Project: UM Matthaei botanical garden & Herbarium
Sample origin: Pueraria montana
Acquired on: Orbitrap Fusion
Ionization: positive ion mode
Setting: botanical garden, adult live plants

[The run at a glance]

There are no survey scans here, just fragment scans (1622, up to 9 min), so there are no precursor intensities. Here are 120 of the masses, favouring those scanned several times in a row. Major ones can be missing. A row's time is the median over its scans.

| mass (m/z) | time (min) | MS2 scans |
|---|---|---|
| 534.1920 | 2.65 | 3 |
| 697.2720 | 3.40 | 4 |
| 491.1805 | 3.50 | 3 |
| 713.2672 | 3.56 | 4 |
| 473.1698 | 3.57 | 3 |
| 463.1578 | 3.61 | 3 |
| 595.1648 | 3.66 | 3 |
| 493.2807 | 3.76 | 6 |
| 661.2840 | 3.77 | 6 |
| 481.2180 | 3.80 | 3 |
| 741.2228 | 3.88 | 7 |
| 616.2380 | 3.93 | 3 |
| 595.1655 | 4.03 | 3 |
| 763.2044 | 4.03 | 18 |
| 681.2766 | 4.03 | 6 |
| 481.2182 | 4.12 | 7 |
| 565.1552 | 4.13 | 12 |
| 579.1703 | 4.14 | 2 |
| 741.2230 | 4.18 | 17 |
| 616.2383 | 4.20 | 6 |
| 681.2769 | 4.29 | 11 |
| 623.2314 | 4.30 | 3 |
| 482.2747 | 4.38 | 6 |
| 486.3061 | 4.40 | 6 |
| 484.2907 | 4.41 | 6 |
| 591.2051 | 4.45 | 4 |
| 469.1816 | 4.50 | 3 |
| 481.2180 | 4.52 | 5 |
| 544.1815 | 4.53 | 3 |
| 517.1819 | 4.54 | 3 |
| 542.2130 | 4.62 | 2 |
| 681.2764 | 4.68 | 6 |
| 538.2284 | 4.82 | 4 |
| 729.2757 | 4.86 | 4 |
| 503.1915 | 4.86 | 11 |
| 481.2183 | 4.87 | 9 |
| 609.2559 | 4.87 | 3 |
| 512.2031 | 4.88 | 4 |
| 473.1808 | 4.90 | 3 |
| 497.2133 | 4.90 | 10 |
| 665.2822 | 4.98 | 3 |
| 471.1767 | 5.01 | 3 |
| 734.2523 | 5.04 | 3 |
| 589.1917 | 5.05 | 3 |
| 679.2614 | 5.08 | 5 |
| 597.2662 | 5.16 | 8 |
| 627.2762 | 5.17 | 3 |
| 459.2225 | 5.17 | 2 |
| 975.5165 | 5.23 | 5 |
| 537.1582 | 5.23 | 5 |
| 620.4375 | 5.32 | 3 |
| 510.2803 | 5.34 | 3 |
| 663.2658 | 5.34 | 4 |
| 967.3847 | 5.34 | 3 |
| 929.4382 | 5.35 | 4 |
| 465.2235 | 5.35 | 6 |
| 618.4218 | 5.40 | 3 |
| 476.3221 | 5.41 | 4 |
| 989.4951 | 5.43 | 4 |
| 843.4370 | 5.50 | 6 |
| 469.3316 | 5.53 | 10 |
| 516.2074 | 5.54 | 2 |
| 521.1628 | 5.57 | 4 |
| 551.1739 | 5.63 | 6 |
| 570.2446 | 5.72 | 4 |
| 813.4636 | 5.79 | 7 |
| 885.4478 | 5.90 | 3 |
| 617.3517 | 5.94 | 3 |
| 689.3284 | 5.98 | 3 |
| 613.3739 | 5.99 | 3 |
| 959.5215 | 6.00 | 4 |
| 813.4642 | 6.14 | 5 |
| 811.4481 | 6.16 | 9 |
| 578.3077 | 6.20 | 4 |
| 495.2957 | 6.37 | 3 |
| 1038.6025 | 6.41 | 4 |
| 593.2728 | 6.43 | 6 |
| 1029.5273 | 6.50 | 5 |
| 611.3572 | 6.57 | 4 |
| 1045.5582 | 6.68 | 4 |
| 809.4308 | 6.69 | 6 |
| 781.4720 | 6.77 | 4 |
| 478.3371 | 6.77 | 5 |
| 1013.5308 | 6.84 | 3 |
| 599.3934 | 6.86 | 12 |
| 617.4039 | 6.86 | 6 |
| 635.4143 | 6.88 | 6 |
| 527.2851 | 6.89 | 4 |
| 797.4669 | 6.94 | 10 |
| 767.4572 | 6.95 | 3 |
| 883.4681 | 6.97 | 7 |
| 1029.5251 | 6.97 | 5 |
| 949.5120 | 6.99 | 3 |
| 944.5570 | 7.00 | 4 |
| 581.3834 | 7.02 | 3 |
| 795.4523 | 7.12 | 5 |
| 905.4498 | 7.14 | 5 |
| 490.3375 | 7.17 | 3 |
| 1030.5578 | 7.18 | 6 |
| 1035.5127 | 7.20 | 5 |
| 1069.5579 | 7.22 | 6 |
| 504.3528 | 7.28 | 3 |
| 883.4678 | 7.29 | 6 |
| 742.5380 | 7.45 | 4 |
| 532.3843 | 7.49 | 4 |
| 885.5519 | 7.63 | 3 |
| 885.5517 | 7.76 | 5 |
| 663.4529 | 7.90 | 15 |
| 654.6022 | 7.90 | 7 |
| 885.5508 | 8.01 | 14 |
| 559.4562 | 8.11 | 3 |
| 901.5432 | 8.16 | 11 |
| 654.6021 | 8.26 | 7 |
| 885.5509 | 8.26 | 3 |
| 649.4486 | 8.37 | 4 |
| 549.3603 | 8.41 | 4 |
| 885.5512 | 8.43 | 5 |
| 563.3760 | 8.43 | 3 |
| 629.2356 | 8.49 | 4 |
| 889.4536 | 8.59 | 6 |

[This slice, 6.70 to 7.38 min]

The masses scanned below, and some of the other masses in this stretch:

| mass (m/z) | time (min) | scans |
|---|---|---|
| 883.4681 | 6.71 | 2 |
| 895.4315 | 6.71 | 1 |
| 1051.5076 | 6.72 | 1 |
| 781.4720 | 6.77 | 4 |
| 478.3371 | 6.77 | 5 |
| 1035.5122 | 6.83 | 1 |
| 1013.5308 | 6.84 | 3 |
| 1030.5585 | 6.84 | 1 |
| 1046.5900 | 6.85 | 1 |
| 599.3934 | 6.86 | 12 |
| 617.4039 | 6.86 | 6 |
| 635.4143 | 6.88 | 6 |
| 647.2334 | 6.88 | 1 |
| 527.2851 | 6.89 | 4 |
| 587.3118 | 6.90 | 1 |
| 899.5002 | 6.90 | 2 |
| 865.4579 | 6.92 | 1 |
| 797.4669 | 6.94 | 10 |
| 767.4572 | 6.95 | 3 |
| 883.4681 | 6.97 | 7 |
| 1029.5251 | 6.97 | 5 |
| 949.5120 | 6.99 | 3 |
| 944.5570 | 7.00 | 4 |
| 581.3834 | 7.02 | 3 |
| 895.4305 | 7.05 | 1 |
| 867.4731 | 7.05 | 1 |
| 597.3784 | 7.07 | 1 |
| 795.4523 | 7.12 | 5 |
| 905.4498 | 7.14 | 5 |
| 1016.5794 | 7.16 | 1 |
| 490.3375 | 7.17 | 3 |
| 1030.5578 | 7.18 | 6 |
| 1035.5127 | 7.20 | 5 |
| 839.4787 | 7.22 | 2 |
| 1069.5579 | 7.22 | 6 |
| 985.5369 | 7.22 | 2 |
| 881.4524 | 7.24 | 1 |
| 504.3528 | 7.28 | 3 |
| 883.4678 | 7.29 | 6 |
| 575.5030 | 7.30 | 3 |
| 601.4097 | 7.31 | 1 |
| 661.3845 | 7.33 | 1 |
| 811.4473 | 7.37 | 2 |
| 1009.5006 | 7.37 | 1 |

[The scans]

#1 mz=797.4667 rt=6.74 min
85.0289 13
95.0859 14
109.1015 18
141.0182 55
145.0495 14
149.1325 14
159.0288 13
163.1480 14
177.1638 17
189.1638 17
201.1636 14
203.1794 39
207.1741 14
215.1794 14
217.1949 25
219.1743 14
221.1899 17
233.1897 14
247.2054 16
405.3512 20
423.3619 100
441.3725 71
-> [M+H]+ of C42H68O14; a weak lead is Soyasaponin III, CC1(C)CC(O)C2(C)CCC3(C)C(=CCC4C5(C)CCC(OC6OC(C(=O)O)C(O)C(O)C6OC6OC(CO)C(O)C(O)C6O)C(C)(CO)C5CCC43C)C2C1 or something close to it. (p = 0.52).
Candidates for C42H68O14 [M+H]+, with the chance of each: Soyasaponin III, CC1(C)CC(O)C2(C)CCC3(C)C(=CCC4C5(C)CCC(OC6OC(C(=O)O)C(O)C(O)C6OC6OC(CO)C(O)C(O)C6O)C(C)(CO)C5CCC43C)C2C1 (29%); none of these (71%)
Peak formulas, by exact mass: 441.3725 C30H49O2+; 423.3619 C30H47O+; 405.3512 C30H45+; 247.2054 C17H27O+; 233.1897 C16H25O+; 221.1899 C15H25O+; 219.1743 C15H23O+; 217.1949 C16H25+; 215.1794 C16H23+; 207.1741 C14H23O+; 203.1794 C15H23+; 201.1636 C15H21+; 189.1638 C14H21+; 177.1638 C13H21+; 163.1480 C12H19+; 159.0288 C6H7O5+; 149.1325 C11H17+; 145.0495 C6H9O4+; 141.0182 C6H5O4+; 109.1015 C8H13+; 95.0859 C7H11+; 85.0289 C4H5O2+

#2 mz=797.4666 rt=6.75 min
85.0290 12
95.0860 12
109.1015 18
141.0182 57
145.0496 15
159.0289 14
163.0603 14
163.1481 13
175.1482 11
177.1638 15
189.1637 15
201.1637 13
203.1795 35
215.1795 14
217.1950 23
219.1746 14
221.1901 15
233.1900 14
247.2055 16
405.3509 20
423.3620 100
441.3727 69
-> [M+H]+ of C42H68O14; a weak lead is Soyasaponin III, CC1(C)CC(O)C2(C)CCC3(C)C(=CCC4C5(C)CCC(OC6OC(C(=O)O)C(O)C(O)C6OC6OC(CO)C(O)C(O)C6O)C(C)(CO)C5CCC43C)C2C1 or something close to it. (p = 0.52).
Candidates for C42H68O14 [M+H]+, with the chance of each: Soyasaponin III, CC1(C)CC(O)C2(C)CCC3(C)C(=CCC4C5(C)CCC(OC6OC(C(=O)O)C(O)C(O)C6OC6OC(CO)C(O)C(O)C6O)C(C)(CO)C5CCC43C)C2C1 (29%); none of these (71%)
Peak formulas, by exact mass: 441.3727 C30H49O2+; 423.3620 C30H47O+; 405.3509 C30H45+; 247.2055 C17H27O+; 233.1900 C16H25O+; 221.1901 C15H25O+; 219.1746 C15H23O+; 217.1950 C16H25+; 215.1795 C16H23+; 203.1795 C15H23+; 201.1637 C15H21+; 189.1637 C14H21+; 177.1638 C13H21+; 175.1482 C13H19+; 163.1481 C12H19+; 163.0603 C6H11O5+; 159.0289 C6H7O5+; 145.0496 C6H9O4+; 141.0182 C6H5O4+; 109.1015 C8H13+; 95.0860 C7H11+; 85.0290 C4H5O2+

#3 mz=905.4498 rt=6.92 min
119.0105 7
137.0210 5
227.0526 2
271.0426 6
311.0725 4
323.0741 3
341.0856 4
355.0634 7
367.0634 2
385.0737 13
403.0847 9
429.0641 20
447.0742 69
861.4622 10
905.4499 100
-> Likely formula C45H70O17 ([M+Na]+, ion C45H70NaO17+). (p = 0.86).
Peak formulas, by exact mass: 905.4499 C45H70NaO17+ precursor; 861.4622 C44H70NaO15+ loss of CO2; 447.0742 C15H20NaO14+; 429.0641 C15H18NaO13+; 403.0847 C14H20NaO12+; 385.0737 C14H18NaO11+; 355.0634 C13H16NaO10+; 311.0725 C12H16NaO8+; 271.0426 C9H12NaO8+; 137.0210 C5H6NaO3+; 119.0105 C5H4NaO2+

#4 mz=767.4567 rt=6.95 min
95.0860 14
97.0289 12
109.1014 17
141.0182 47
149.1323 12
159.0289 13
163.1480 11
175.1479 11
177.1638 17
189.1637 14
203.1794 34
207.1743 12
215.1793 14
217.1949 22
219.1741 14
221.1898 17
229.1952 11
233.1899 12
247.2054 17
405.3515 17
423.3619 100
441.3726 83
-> [M+H]+ of C41H66O13; probably Soyasaponin IV, CC1(C)CC(O)C2(C)CCC3(C)C(=CCC4C5(C)CCC(OC6OC(C(=O)O)C(O)C(O)C6OC6OCC(O)C(O)C6O)C(C)(CO)C5CCC43C)C2C1 or a near isomer. (p = 0.83).
Candidates for C41H66O13 [M+H]+, with the chance of each: Soyasaponin IV, CC1(C)CC(O)C2(C)CCC3(C)C(=CCC4C5(C)CCC(OC6OC(C(=O)O)C(O)C(O)C6OC6OCC(O)C(O)C6O)C(C)(CO)C5CCC43C)C2C1 (30%); CC1(C)CC(O)C2(C)CCC3(C)C(=CCC4C5(C)CCC(OC6OC(C(=O)O)C(O)C(O)C6OC6OC(CO)C(O)C6O)C(C)(CO)C5CCC43C)C2C1 (5%); none of these (65%)
Peak formulas, by exact mass: 441.3726 C30H49O2+; 423.3619 C30H47O+; 405.3515 C30H45+; 247.2054 C17H27O+; 233.1899 C16H25O+; 229.1952 C17H25+; 221.1898 C15H25O+; 219.1741 C15H23O+; 217.1949 C16H25+; 215.1793 C16H23+; 207.1743 C14H23O+; 203.1794 C15H23+; 189.1637 C14H21+; 177.1638 C13H21+; 175.1479 C13H19+; 163.1480 C12H19+; 159.0289 C6H7O5+; 149.1323 C11H17+; 141.0182 C6H5O4+; 109.1014 C8H13+; 97.0289 C5H5O2+; 95.0860 C7H11+

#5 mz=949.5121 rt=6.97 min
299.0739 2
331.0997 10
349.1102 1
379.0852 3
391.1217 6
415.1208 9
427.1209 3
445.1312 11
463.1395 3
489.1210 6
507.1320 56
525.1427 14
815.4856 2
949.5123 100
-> Level 3: C48H78O17 | [M+Na]+ | CC1OC(OC2C(OC3C(OC4CCC5(C)C(CCC6(C)C5CC=C5C7CC(C)(C)CC(O)C7(C)CCC56C)C4(C)C)OC(C(=O)O)C(O)C3O)OC(CO)C(O)C2O)C(O)C(O)C1O or isomer. (Prenol lipids).
Peak formulas, by exact mass: 949.5123 C48H78NaO17+ precursor; 507.1320 C18H28NaO15+; 489.1210 C18H26NaO14+; 463.1395 C26H23O8+; 445.1312 C17H26NaO12+; 427.1209 C17H24NaO11+; 415.1208 C16H24NaO11+; 379.0852 C12H20NaO12+; 349.1102 C12H22NaO10+; 331.0997 C12H20NaO9+; 299.0739 C11H16NaO8+

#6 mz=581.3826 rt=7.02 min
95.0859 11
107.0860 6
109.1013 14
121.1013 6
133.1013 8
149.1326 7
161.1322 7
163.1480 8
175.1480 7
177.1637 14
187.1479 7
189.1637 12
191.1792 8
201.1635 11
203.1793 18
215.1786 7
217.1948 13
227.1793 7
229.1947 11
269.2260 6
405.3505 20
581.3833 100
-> Ion formula probably C36H53O6+. (p = 0.78).
Peak formulas, by exact mass: 581.3833 C36H53O6+ precursor; 405.3505 C30H45+; 269.2260 C20H29+; 229.1947 C17H25+; 227.1793 C17H23+; 217.1948 C16H25+; 215.1786 C16H23+; 203.1793 C15H23+; 201.1635 C15H21+; 191.1792 C14H23+; 189.1637 C14H21+; 187.1479 C14H19+; 177.1637 C13H21+; 175.1480 C13H19+; 163.1480 C12H19+; 161.1322 C12H17+; 149.1326 C11H17+; 133.1013 C10H13+; 121.1013 C9H13+; 109.1013 C8H13+; 107.0860 C8H11+; 95.0859 C7H11+

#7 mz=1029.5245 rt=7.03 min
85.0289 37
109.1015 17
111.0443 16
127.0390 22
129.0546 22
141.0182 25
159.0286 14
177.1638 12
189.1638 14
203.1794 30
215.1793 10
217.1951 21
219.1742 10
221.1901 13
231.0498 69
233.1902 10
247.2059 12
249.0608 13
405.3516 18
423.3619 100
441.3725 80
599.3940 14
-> [M+H]+ of C51H80O21; probably 3-(4'O-Malonyl)Rha(1-2)Gal(1-2)GluA-Soyasaponenol B( NMR), CC1OC(OC2C(OC3C(OC4CCC5(C)C(CCC6(C)C5CC=C5C7CC(C)(C)CC(O)C7(C)CCC56C)C4(C)CO)OC(C(=O)O)C(O)C3O)OC(CO)C(O)C2O)C(O)C(O)C1OC(=O)CC(=O)O or a near isomer. (p = 0.71).
Peak formulas, by exact mass: 599.3940 C36H55O7+; 441.3725 C30H49O2+; 423.3619 C30H47O+; 405.3516 C30H45+; 249.0608 C9H13O8+; 247.2059 C17H27O+; 233.1902 C16H25O+; 231.0498 C9H11O7+; 221.1901 C15H25O+; 219.1742 C15H23O+; 217.1951 C16H25+; 215.1793 C16H23+; 203.1794 C15H23+; 189.1638 C14H21+; 177.1638 C13H21+; 159.0286 C6H7O5+; 141.0182 C6H5O4+; 129.0546 C6H9O3+; 127.0390 C6H7O3+; 111.0443 C6H7O2+; 109.1015 C8H13+; 85.0289 C4H5O2+

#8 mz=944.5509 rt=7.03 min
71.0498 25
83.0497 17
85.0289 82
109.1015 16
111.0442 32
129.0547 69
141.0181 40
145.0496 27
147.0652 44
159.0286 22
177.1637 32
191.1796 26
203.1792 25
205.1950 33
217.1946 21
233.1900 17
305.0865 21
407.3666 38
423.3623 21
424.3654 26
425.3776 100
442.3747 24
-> Elutes with scan 5, and the two masses fit one molecule, C48H78O17, as [M+Na]+ there and [M+NH4]+ here. [M+NH4]+ of C48H78O17; a weak lead is CC1OC(OC2C(OC3C(OC4CCC5(C)C(CCC6(C)C5CC=C5C7CC(C)(C)CC(O)C7(C)CCC56C)C4(C)C)OC(C(=O)O)C(O)C3O)OC(CO)C(O)C2O)C(O)C(O)C1O or something close to it. (p = 0.68). Class: Organooxygen compounds.
Peak formulas, by exact mass: 425.3776 C30H49O+; 423.3623 C30H47O+; 407.3666 C30H47+; 305.0865 C12H17O9+; 233.1900 C16H25O+; 217.1946 C16H25+; 205.1950 C15H25+; 203.1792 C15H23+; 191.1796 C14H23+; 177.1637 C13H21+; 159.0286 C6H7O5+; 147.0652 C6H11O4+; 145.0496 C6H9O4+; 141.0181 C6H5O4+; 129.0547 C6H9O3+; 111.0442 C6H7O2+; 109.1015 C8H13+; 85.0289 C4H5O2+; 83.0497 C5H7O+; 71.0498 C4H7O+

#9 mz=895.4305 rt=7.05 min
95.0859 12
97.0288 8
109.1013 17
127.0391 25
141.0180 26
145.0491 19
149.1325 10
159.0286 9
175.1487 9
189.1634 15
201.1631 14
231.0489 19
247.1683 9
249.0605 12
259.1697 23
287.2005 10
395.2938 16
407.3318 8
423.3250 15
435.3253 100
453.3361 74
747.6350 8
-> Likely formula C45H66O18 ([M+H]+, ion C45H67O18+). (p = 0.82).
Peak formulas, by exact mass: 453.3361 C30H45O3+; 435.3253 C30H43O2+; 423.3250 C29H43O2+; 407.3318 C29H43O+; 395.2938 C27H39O2+; 287.2005 C19H27O2+; 259.1697 C17H23O2+; 249.0605 C9H13O8+; 247.1683 C16H23O2+; 231.0489 C9H11O7+; 201.1631 C15H21+; 189.1634 C14H21+; 175.1487 C13H19+; 159.0286 C6H7O5+; 149.1325 C11H17+; 145.0491 C6H9O4+; 141.0180 C6H5O4+; 127.0391 C6H7O3+; 109.1013 C8H13+; 97.0288 C5H5O2+; 95.0859 C7H11+

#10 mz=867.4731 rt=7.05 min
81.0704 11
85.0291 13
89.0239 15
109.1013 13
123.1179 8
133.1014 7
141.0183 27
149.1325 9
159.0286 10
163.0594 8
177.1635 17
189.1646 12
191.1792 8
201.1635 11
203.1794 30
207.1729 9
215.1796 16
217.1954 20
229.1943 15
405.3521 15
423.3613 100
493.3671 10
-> Composition C45H71O16+; not identified further. (p = 0.93).
Peak formulas, by exact mass: 493.3671 C33H49O3+; 423.3613 C30H47O+; 405.3521 C30H45+; 229.1943 C17H25+; 217.1954 C16H25+; 215.1796 C16H23+; 203.1794 C15H23+; 201.1635 C15H21+; 191.1792 C14H23+; 189.1646 C14H21+; 177.1635 C13H21+; 163.0594 C6H11O5+; 159.0286 C6H7O5+; 149.1325 C11H17+; 141.0183 C6H5O4+; 133.1014 C10H13+; 123.1179 C9H15+; 109.1013 C8H13+; 89.0239 C3H5O3+; 85.0291 C4H5O2+; 81.0704 C6H9+

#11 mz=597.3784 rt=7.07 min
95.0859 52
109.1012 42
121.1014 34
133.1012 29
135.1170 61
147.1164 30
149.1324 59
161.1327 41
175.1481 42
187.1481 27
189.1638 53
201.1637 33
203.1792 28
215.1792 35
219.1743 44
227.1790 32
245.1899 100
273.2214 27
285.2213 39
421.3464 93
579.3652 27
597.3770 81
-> Composition C36H53O7+; not identified further. (p = 0.99).
Peak formulas, by exact mass: 597.3770 C36H53O7+ precursor; 421.3464 C30H45O+; 285.2213 C20H29O+; 273.2214 C19H29O+; 245.1899 C17H25O+; 227.1790 C17H23+; 219.1743 C15H23O+; 215.1792 C16H23+; 203.1792 C15H23+; 201.1637 C15H21+; 189.1638 C14H21+; 187.1481 C14H19+; 175.1481 C13H19+; 161.1327 C12H17+; 149.1324 C11H17+; 147.1164 C11H15+; 135.1170 C10H15+; 133.1012 C10H13+; 121.1014 C9H13+; 109.1012 C8H13+; 95.0859 C7H11+

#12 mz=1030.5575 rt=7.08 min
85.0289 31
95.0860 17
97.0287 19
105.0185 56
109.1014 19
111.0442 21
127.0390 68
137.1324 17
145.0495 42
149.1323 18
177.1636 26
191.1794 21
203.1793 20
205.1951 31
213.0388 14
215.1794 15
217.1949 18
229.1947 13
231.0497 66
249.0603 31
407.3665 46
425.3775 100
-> Likely formula C51H80O20 ([M+NH4]+, ion C51H84NO20+). (p = 0.99). Class: Prenol lipids.
Peak formulas, by exact mass: 425.3775 C30H49O+; 407.3665 C30H47+; 249.0603 C9H13O8+; 231.0497 C9H11O7+; 229.1947 C17H25+; 217.1949 C16H25+; 215.1794 C16H23+; 213.0388 C9H9O6+; 205.1951 C15H25+; 203.1793 C15H23+; 191.1794 C14H23+; 177.1636 C13H21+; 149.1323 C11H17+; 145.0495 C6H9O4+; 137.1324 C10H17+; 127.0390 C6H7O3+; 111.0442 C6H7O2+; 109.1014 C8H13+; 105.0185 C3H5O4+; 97.0287 C5H5O2+; 95.0860 C7H11+; 85.0289 C4H5O2+

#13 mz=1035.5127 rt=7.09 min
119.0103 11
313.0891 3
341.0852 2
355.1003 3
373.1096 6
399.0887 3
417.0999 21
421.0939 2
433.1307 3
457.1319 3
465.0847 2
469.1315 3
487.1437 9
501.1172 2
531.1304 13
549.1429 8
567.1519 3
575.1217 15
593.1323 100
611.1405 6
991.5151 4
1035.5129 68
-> Appears at about the same time as scan 12, and the two masses fit one molecule, C51H80O20, as [M+NH4]+ there and [M+Na]+ here. The ion is then C51H80NaO20+.
Peak formulas, by exact mass: 1035.5129 C51H80NaO20+ precursor; 611.1405 C21H32NaO19+; 417.0999 C15H22NaO12+; 373.1096 C14H22NaO10+; 119.0103 C5H4NaO2+

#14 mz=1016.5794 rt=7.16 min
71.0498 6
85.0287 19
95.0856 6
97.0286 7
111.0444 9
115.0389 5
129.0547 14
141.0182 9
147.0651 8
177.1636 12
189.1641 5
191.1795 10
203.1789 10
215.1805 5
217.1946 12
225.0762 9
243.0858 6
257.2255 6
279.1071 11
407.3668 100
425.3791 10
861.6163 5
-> Likely formula C51H82O19 ([M+NH4]+, ion C51H86NO19+). (p = 0.97).
Peak formulas, by exact mass: 425.3791 C30H49O+; 407.3668 C30H47+; 279.1071 C11H19O8+; 257.2255 C19H29+; 243.0858 C11H15O6+; 225.0762 C11H13O5+; 217.1946 C16H25+; 215.1805 C16H23+; 203.1789 C15H23+; 191.1795 C14H23+; 189.1641 C14H21+; 177.1636 C13H21+; 147.0651 C6H11O4+; 141.0182 C6H5O4+; 129.0547 C6H9O3+; 115.0389 C5H7O3+; 111.0444 C6H7O2+; 97.0286 C5H5O2+; 95.0856 C7H11+; 85.0287 C4H5O2+; 71.0498 C4H7O+

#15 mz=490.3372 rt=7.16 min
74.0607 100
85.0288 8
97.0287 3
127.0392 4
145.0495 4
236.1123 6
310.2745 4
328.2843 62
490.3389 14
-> Ion formula probably C25H48NO8+. Another ion of the same compound would help confirm this. (p = 0.61).
Peak formulas, by exact mass: 490.3389 C25H48NO8+ precursor; 328.2843 C19H38NO3+; 236.1123 C9H18NO6+; 127.0392 C6H7O3+; 85.0288 C4H5O2+

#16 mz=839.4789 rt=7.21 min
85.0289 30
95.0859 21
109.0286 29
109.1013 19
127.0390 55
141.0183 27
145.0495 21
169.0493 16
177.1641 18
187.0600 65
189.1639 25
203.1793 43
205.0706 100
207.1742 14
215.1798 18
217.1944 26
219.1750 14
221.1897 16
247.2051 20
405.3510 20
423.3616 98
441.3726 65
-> Likely formula C44H70O15 ([M+H]+, ion C44H71O15+). (p = 0.93).
Peak formulas, by exact mass: 441.3726 C30H49O2+; 423.3616 C30H47O+; 405.3510 C30H45+; 247.2051 C17H27O+; 221.1897 C15H25O+; 219.1750 C15H23O+; 217.1944 C16H25+; 215.1798 C16H23+; 207.1742 C14H23O+; 205.0706 C8H13O6+; 203.1793 C15H23+; 189.1639 C14H21+; 187.0600 C8H11O5+; 177.1641 C13H21+; 169.0493 C8H9O4+; 145.0495 C6H9O4+; 141.0183 C6H5O4+; 127.0390 C6H7O3+; 109.1013 C8H13+; 109.0286 C6H5O2+; 95.0859 C7H11+; 85.0289 C4H5O2+

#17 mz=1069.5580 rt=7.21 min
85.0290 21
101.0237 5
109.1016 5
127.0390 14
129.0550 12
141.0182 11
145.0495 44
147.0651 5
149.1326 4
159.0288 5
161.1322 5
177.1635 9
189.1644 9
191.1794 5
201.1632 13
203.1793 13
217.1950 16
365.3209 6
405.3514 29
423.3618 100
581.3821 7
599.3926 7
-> [M+H]+ of C54H84O21; probably Soyasaponin bg, CC1=C(O)C(=O)CC(OC2CC(C)(C)CC3C4=CCC5C6(C)CCC(OC7OC(C(=O)O)C(O)C(O)C7OC7OC(CO)C(O)C(O)C7OC7OC(C)C(O)C(O)C7O)C(C)(CO)C6CCC5(C)C4(C)CCC23C)O1 or a near isomer. (p = 0.81).
Candidates for C54H84O21 [M+H]+, with the chance of each: Soyasaponin bg, CC1=C(O)C(=O)CC(OC2CC(C)(C)CC3C4=CCC5C6(C)CCC(OC7OC(C(=O)O)C(O)C(O)C7OC7OC(CO)C(O)C(O)C7OC7OC(C)C(O)C(O)C7O)C(C)(CO)C6CCC5(C)C4(C)CCC23C)O1 (18%); none of these (82%)
Peak formulas, by exact mass: 599.3926 C36H55O7+; 423.3618 C30H47O+; 405.3514 C30H45+; 365.3209 C27H41+; 217.1950 C16H25+; 203.1793 C15H23+; 201.1632 C15H21+; 191.1794 C14H23+; 189.1644 C14H21+; 177.1635 C13H21+; 161.1322 C12H17+; 159.0288 C6H7O5+; 149.1326 C11H17+; 147.0651 C6H11O4+; 145.0495 C6H9O4+; 141.0182 C6H5O4+; 129.0550 C6H9O3+; 127.0390 C6H7O3+; 109.1016 C8H13+; 101.0237 C4H5O3+; 85.0290 C4H5O2+

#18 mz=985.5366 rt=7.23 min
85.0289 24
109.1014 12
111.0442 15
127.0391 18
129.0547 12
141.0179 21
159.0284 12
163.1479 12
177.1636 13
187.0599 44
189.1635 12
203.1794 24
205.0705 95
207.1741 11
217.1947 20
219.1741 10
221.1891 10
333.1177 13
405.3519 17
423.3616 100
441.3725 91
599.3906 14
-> [M+H]+ of C50H80O19; a weak lead is CC(=O)OC1CC(C)(C)CC2C3=CCC4C5(C)CCC(OC6OC(C(=O)O)C(O)C(O)C6OC6OC(CO)C(O)C(O)C6OC6OC(C)C(O)C(O)C6O)C(C)(CO)C5CCC4(C)C3(C)CCC12C or something close to it. (p = 0.52).
Peak formulas, by exact mass: 441.3725 C30H49O2+; 423.3616 C30H47O+; 405.3519 C30H45+; 333.1177 C14H21O9+; 221.1891 C15H25O+; 219.1741 C15H23O+; 217.1947 C16H25+; 207.1741 C14H23O+; 205.0705 C8H13O6+; 203.1794 C15H23+; 189.1635 C14H21+; 187.0599 C8H11O5+; 177.1636 C13H21+; 163.1479 C12H19+; 159.0284 C6H7O5+; 141.0179 C6H5O4+; 129.0547 C6H9O3+; 127.0391 C6H7O3+; 111.0442 C6H7O2+; 109.1014 C8H13+; 85.0289 C4H5O2+

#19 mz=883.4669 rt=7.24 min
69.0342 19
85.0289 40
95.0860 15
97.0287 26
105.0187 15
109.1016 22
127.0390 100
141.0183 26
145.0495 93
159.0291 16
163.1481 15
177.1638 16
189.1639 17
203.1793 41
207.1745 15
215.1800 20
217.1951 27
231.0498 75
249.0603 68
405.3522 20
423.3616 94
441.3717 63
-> Likely formula C45H70O17 ([M+H]+, ion C45H71O17+). (p = 0.95).
Peak formulas, by exact mass: 441.3717 C30H49O2+; 423.3616 C30H47O+; 405.3522 C30H45+; 249.0603 C9H13O8+; 231.0498 C9H11O7+; 217.1951 C16H25+; 215.1800 C16H23+; 207.1745 C14H23O+; 203.1793 C15H23+; 189.1639 C14H21+; 177.1638 C13H21+; 163.1481 C12H19+; 159.0291 C6H7O5+; 145.0495 C6H9O4+; 141.0183 C6H5O4+; 127.0390 C6H7O3+; 109.1016 C8H13+; 105.0187 C3H5O4+; 97.0287 C5H5O2+; 95.0860 C7H11+; 85.0289 C4H5O2+; 69.0342 C4H5O+

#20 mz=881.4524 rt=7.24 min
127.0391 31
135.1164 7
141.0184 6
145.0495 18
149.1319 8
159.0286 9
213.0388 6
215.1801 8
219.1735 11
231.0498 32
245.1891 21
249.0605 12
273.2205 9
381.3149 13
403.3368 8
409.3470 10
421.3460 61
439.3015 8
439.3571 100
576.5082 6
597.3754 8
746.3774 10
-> Likely formula C45H68O17 ([M+H]+, ion C45H69O17+). (p = 0.92).
Peak formulas, by exact mass: 439.3571 C30H47O2+; 439.3015 C32H39O+; 421.3460 C30H45O+; 409.3470 C29H45O+; 403.3368 C30H43+; 381.3149 C27H41O+; 273.2205 C19H29O+; 249.0605 C9H13O8+; 245.1891 C17H25O+; 231.0498 C9H11O7+; 219.1735 C15H23O+; 215.1801 C16H23+; 213.0388 C9H9O6+; 159.0286 C6H7O5+; 149.1319 C11H17+; 145.0495 C6H9O4+; 141.0184 C6H5O4+; 135.1164 C10H15+; 127.0391 C6H7O3+

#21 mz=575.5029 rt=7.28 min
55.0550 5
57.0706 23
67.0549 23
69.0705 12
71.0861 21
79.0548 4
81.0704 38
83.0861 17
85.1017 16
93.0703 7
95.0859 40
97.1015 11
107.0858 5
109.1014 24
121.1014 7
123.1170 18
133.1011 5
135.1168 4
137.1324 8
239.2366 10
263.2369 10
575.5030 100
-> Composition C37H67O4+; not identified further. (p = 1.00). Class: Glycerolipids.
Peak formulas, by exact mass: 575.5030 C37H67O4+ precursor; 263.2369 C18H31O+; 239.2366 C16H31O+; 137.1324 C10H17+; 135.1168 C10H15+; 133.1011 C10H13+; 123.1170 C9H15+; 121.1014 C9H13+; 109.1014 C8H13+; 107.0858 C8H11+; 97.1015 C7H13+; 95.0859 C7H11+; 93.0703 C7H9+; 85.1017 C6H13+; 83.0861 C6H11+; 81.0704 C6H9+; 79.0548 C6H7+; 71.0861 C5H11+; 69.0705 C5H9+; 67.0549 C5H7+; 57.0706 C4H9+; 55.0550 C4H7+

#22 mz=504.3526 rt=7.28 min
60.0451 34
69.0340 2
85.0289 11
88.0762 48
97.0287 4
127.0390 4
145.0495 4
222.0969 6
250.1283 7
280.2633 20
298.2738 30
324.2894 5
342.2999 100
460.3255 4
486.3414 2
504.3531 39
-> C26H50NO8+ fits the precursor's mass; [M+H]+ of C26H49NO8. Structure not assigned.
Peak formulas, by exact mass: 504.3531 C26H50NO8+ precursor; 342.2999 C20H40NO3+; 324.2894 C20H38NO2+; 298.2738 C18H36NO2+; 280.2633 C18H34NO+; 250.1283 C10H20NO6+; 222.0969 C8H16NO6+; 145.0495 C6H9O4+; 127.0390 C6H7O3+; 88.0762 C4H10NO+; 85.0289 C4H5O2+; 60.0451 C2H6NO+

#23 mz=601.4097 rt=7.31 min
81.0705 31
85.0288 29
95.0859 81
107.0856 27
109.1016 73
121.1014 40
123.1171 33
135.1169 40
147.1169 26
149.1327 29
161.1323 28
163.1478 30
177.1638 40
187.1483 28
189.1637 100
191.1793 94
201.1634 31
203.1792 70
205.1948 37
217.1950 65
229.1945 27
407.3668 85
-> Composition C36H57O7+; not identified further. (p = 0.99). Class: Prenol lipids.
Candidates, with the chance of each: CC1(C)CCC2(C(=O)OC3OC(CO)C(O)C(O)C3O)CCC3(C)C(=CCC4C5(C)CCC(O)C(C)(C)C5CCC43C)C2C1 as [M+H-H2O]+ (26%); Vitalboside A, CC1(C)CCC2(C(=O)O)CCC3(C)C(=CCC4C5(C)CCC(OC6OC(CO)C(O)C(O)C6O)C(C)(C)C5CCC43C)C2C1 as [M+H-H2O]+ (3%); CC1(C)CCC2(C(=O)O)C(O)CC3(C)C(=CCC4C5(C)CCC(OC(=O)CC(C)(C)C(=O)O)C(C)(C)C5CCC43C)C2C1 as [M+H]+ (3%); none of these (68%)
Peak formulas, by exact mass: 407.3668 C30H47+; 229.1945 C17H25+; 217.1950 C16H25+; 205.1948 C15H25+; 203.1792 C15H23+; 201.1634 C15H21+; 191.1793 C14H23+; 189.1637 C14H21+; 187.1483 C14H19+; 177.1638 C13H21+; 163.1478 C12H19+; 161.1323 C12H17+; 149.1327 C11H17+; 147.1169 C11H15+; 135.1169 C10H15+; 123.1171 C9H15+; 121.1014 C9H13+; 109.1016 C8H13+; 107.0856 C8H11+; 95.0859 C7H11+; 85.0288 C4H5O2+; 81.0705 C6H9+

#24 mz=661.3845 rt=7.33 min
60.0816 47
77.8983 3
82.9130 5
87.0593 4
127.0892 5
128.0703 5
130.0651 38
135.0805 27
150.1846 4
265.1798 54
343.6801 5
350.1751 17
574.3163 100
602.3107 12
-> Ranked ion formulas (unconfirmed): C39H53N2O7+ 0.18. Losses from the precursor: C3H9N to 602.3107. Small ions: 135.0805 C9H11O+, 130.0651 C9H8N+, 60.0816 C3H10N+. Commonly read as 130.0651 (indole methylene), though other structures fit.

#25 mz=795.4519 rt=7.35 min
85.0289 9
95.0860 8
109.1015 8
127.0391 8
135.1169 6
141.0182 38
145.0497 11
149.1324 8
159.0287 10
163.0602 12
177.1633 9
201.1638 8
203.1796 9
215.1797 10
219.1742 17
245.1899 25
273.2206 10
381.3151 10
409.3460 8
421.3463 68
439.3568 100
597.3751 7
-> Likely formula C42H66O14 ([M+H]+, ion C42H67O14+). (p = 0.85).
Candidates for C42H66O14 [M+H]+, with the chance of each: CC1(C)CC(=O)C2(C)CCC3(C)C(=CCC4C5(C)CCC(OC6OC(C(=O)O)C(O)C(O)C6OC6OC(CO)C(O)C(O)C6O)C(C)(CO)C5CCC43C)C2C1 (11%); none of these (89%)
Peak formulas, by exact mass: 439.3568 C30H47O2+; 421.3463 C30H45O+; 409.3460 C29H45O+; 381.3151 C27H41O+; 273.2206 C19H29O+; 245.1899 C17H25O+; 219.1742 C15H23O+; 215.1797 C16H23+; 203.1796 C15H23+; 201.1638 C15H21+; 177.1633 C13H21+; 163.0602 C6H11O5+; 159.0287 C6H7O5+; 149.1324 C11H17+; 145.0497 C6H9O4+; 141.0182 C6H5O4+; 135.1169 C10H15+; 127.0391 C6H7O3+; 109.1015 C8H13+; 95.0860 C7H11+; 85.0289 C4H5O2+

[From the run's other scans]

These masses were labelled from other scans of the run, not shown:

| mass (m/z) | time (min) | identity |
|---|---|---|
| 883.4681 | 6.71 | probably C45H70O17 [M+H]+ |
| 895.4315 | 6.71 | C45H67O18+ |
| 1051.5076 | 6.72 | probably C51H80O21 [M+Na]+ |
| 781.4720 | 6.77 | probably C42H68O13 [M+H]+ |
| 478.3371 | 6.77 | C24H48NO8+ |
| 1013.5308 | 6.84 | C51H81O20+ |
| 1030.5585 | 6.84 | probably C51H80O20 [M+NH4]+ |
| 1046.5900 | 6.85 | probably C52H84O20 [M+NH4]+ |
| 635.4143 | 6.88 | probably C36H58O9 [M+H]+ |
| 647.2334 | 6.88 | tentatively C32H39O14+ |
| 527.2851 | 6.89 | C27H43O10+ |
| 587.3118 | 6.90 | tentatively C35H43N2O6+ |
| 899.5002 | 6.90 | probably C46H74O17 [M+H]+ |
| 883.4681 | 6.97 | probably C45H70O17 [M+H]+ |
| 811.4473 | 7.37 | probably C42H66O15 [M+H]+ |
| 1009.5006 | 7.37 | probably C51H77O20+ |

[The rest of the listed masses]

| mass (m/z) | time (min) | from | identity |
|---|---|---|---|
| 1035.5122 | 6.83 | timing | probably [M+Na]+ of the molecule that gives 1030.5585 (C51H80O20) |
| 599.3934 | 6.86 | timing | probably [M+H-2H2O]+ of the molecule that gives 635.4143 (C36H58O9) |
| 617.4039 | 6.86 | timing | probably [M+H-H2O]+ of the molecule that gives 635.4143 (C36H58O9) |
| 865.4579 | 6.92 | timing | probably [M+H-H2O]+ of the molecule that gives 883.4681 (C45H70O17) |
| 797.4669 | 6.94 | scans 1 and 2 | tentatively Soyasaponin III or an isomer, C42H68O14 [M+H]+ |
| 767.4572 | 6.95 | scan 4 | likely Soyasaponin IV or an isomer, C41H66O13 [M+H]+ |
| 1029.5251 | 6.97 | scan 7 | likely 3-(4'O-Malonyl)Rha(1-2)Gal(1-2)GluA-Soyasaponenol B( NMR) or an isomer, C51H80O21 [M+H]+ |
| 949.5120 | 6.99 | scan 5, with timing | probably [M+Na]+ of the molecule that gives 944.5570 (C48H78O17) |
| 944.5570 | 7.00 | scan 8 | tentatively CC1OC(OC2C(OC3C(OC4CCC5(C)C(CCC6(C)C5CC=C5C7CC(C)(C)CC(O)C7(C)CCC56C)C4(C)C)OC(C(=O)O)C(O)C3O)OC(CO)C(O)C2O)C(O)C(O)C1O or an isomer, C48H78O17 [M+NH4]+ |
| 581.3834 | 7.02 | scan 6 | tentatively C36H53O6+ |
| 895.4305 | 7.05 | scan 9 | probably C45H66O18 [M+H]+ |
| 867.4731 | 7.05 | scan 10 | C45H71O16+ |
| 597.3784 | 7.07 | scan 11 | C36H53O7+ |
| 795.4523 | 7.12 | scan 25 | probably C42H66O14 [M+H]+ |
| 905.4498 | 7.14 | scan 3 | probably C45H70O17 [M+Na]+ |
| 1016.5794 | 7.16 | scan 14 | probably C51H82O19 [M+NH4]+ |
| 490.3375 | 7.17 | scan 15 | tentatively C25H48NO8+ |
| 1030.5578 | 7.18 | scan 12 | probably C51H80O20 [M+NH4]+ |
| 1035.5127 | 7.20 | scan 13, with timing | probably [M+Na]+ of the molecule that gives 1030.5578 (C51H80O20) |
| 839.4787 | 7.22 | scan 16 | probably C44H70O15 [M+H]+ |
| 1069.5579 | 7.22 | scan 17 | likely Soyasaponin bg or an isomer, C54H84O21 [M+H]+ |
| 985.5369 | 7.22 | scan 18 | tentatively CC(=O)OC1CC(C)(C)CC2C3=CCC4C5(C)CCC(OC6OC(C(=O)O)C(O)C(O)C6OC6OC(CO)C(O)C(O)C6OC6OC(C)C(O)C(O)C6O)C(C)(CO)C5CCC4(C)C3(C)CCC12C or an isomer, C50H80O19 [M+H]+ |
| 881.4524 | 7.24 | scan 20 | probably C45H68O17 [M+H]+ |
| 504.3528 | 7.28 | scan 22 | probably C26H49NO8 [M+H]+ |
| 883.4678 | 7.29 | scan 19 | probably C45H70O17 [M+H]+ |
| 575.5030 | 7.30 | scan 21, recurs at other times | C37H67O4+ (perhaps background, or a peak's tail) |
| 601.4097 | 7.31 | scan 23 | C36H57O7+ |
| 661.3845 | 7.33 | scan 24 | unassigned |

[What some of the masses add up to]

- At 6.84 min, 2 masses probably come from one molecule, C51H80O20: 1030.5585 [M+NH4]+ and 1035.5122 [M+Na]+.
- At 6.88 min, 3 masses probably come from one molecule, C36H58O9: 635.4143 [M+H]+, 617.4039 [M+H-H2O]+ and 599.3934 [M+H-2H2O]+.
- At 6.97 min, 2 masses probably come from one molecule, C45H70O17: 883.4681 [M+H]+ and 865.4579 [M+H-H2O]+.
- At 7.00 min, 2 masses probably come from one molecule, tentatively CC1OC(OC2C(OC3C(OC4CCC5(C)C(CCC6(C)C5CC=C5C7CC(C)(C)CC(O)C7(C)CCC56C)C4(C)C)OC(C(=O)O)C(O)C3O)OC(CO)C(O)C2O)C(O)C(O)C1O or an isomer (C48H78O17): 944.5570 [M+NH4]+ and 949.5120 [M+Na]+.
- At 7.18 min, 2 masses probably come from one molecule, C51H80O20: 1030.5578 [M+NH4]+ and 1035.5127 [M+Na]+.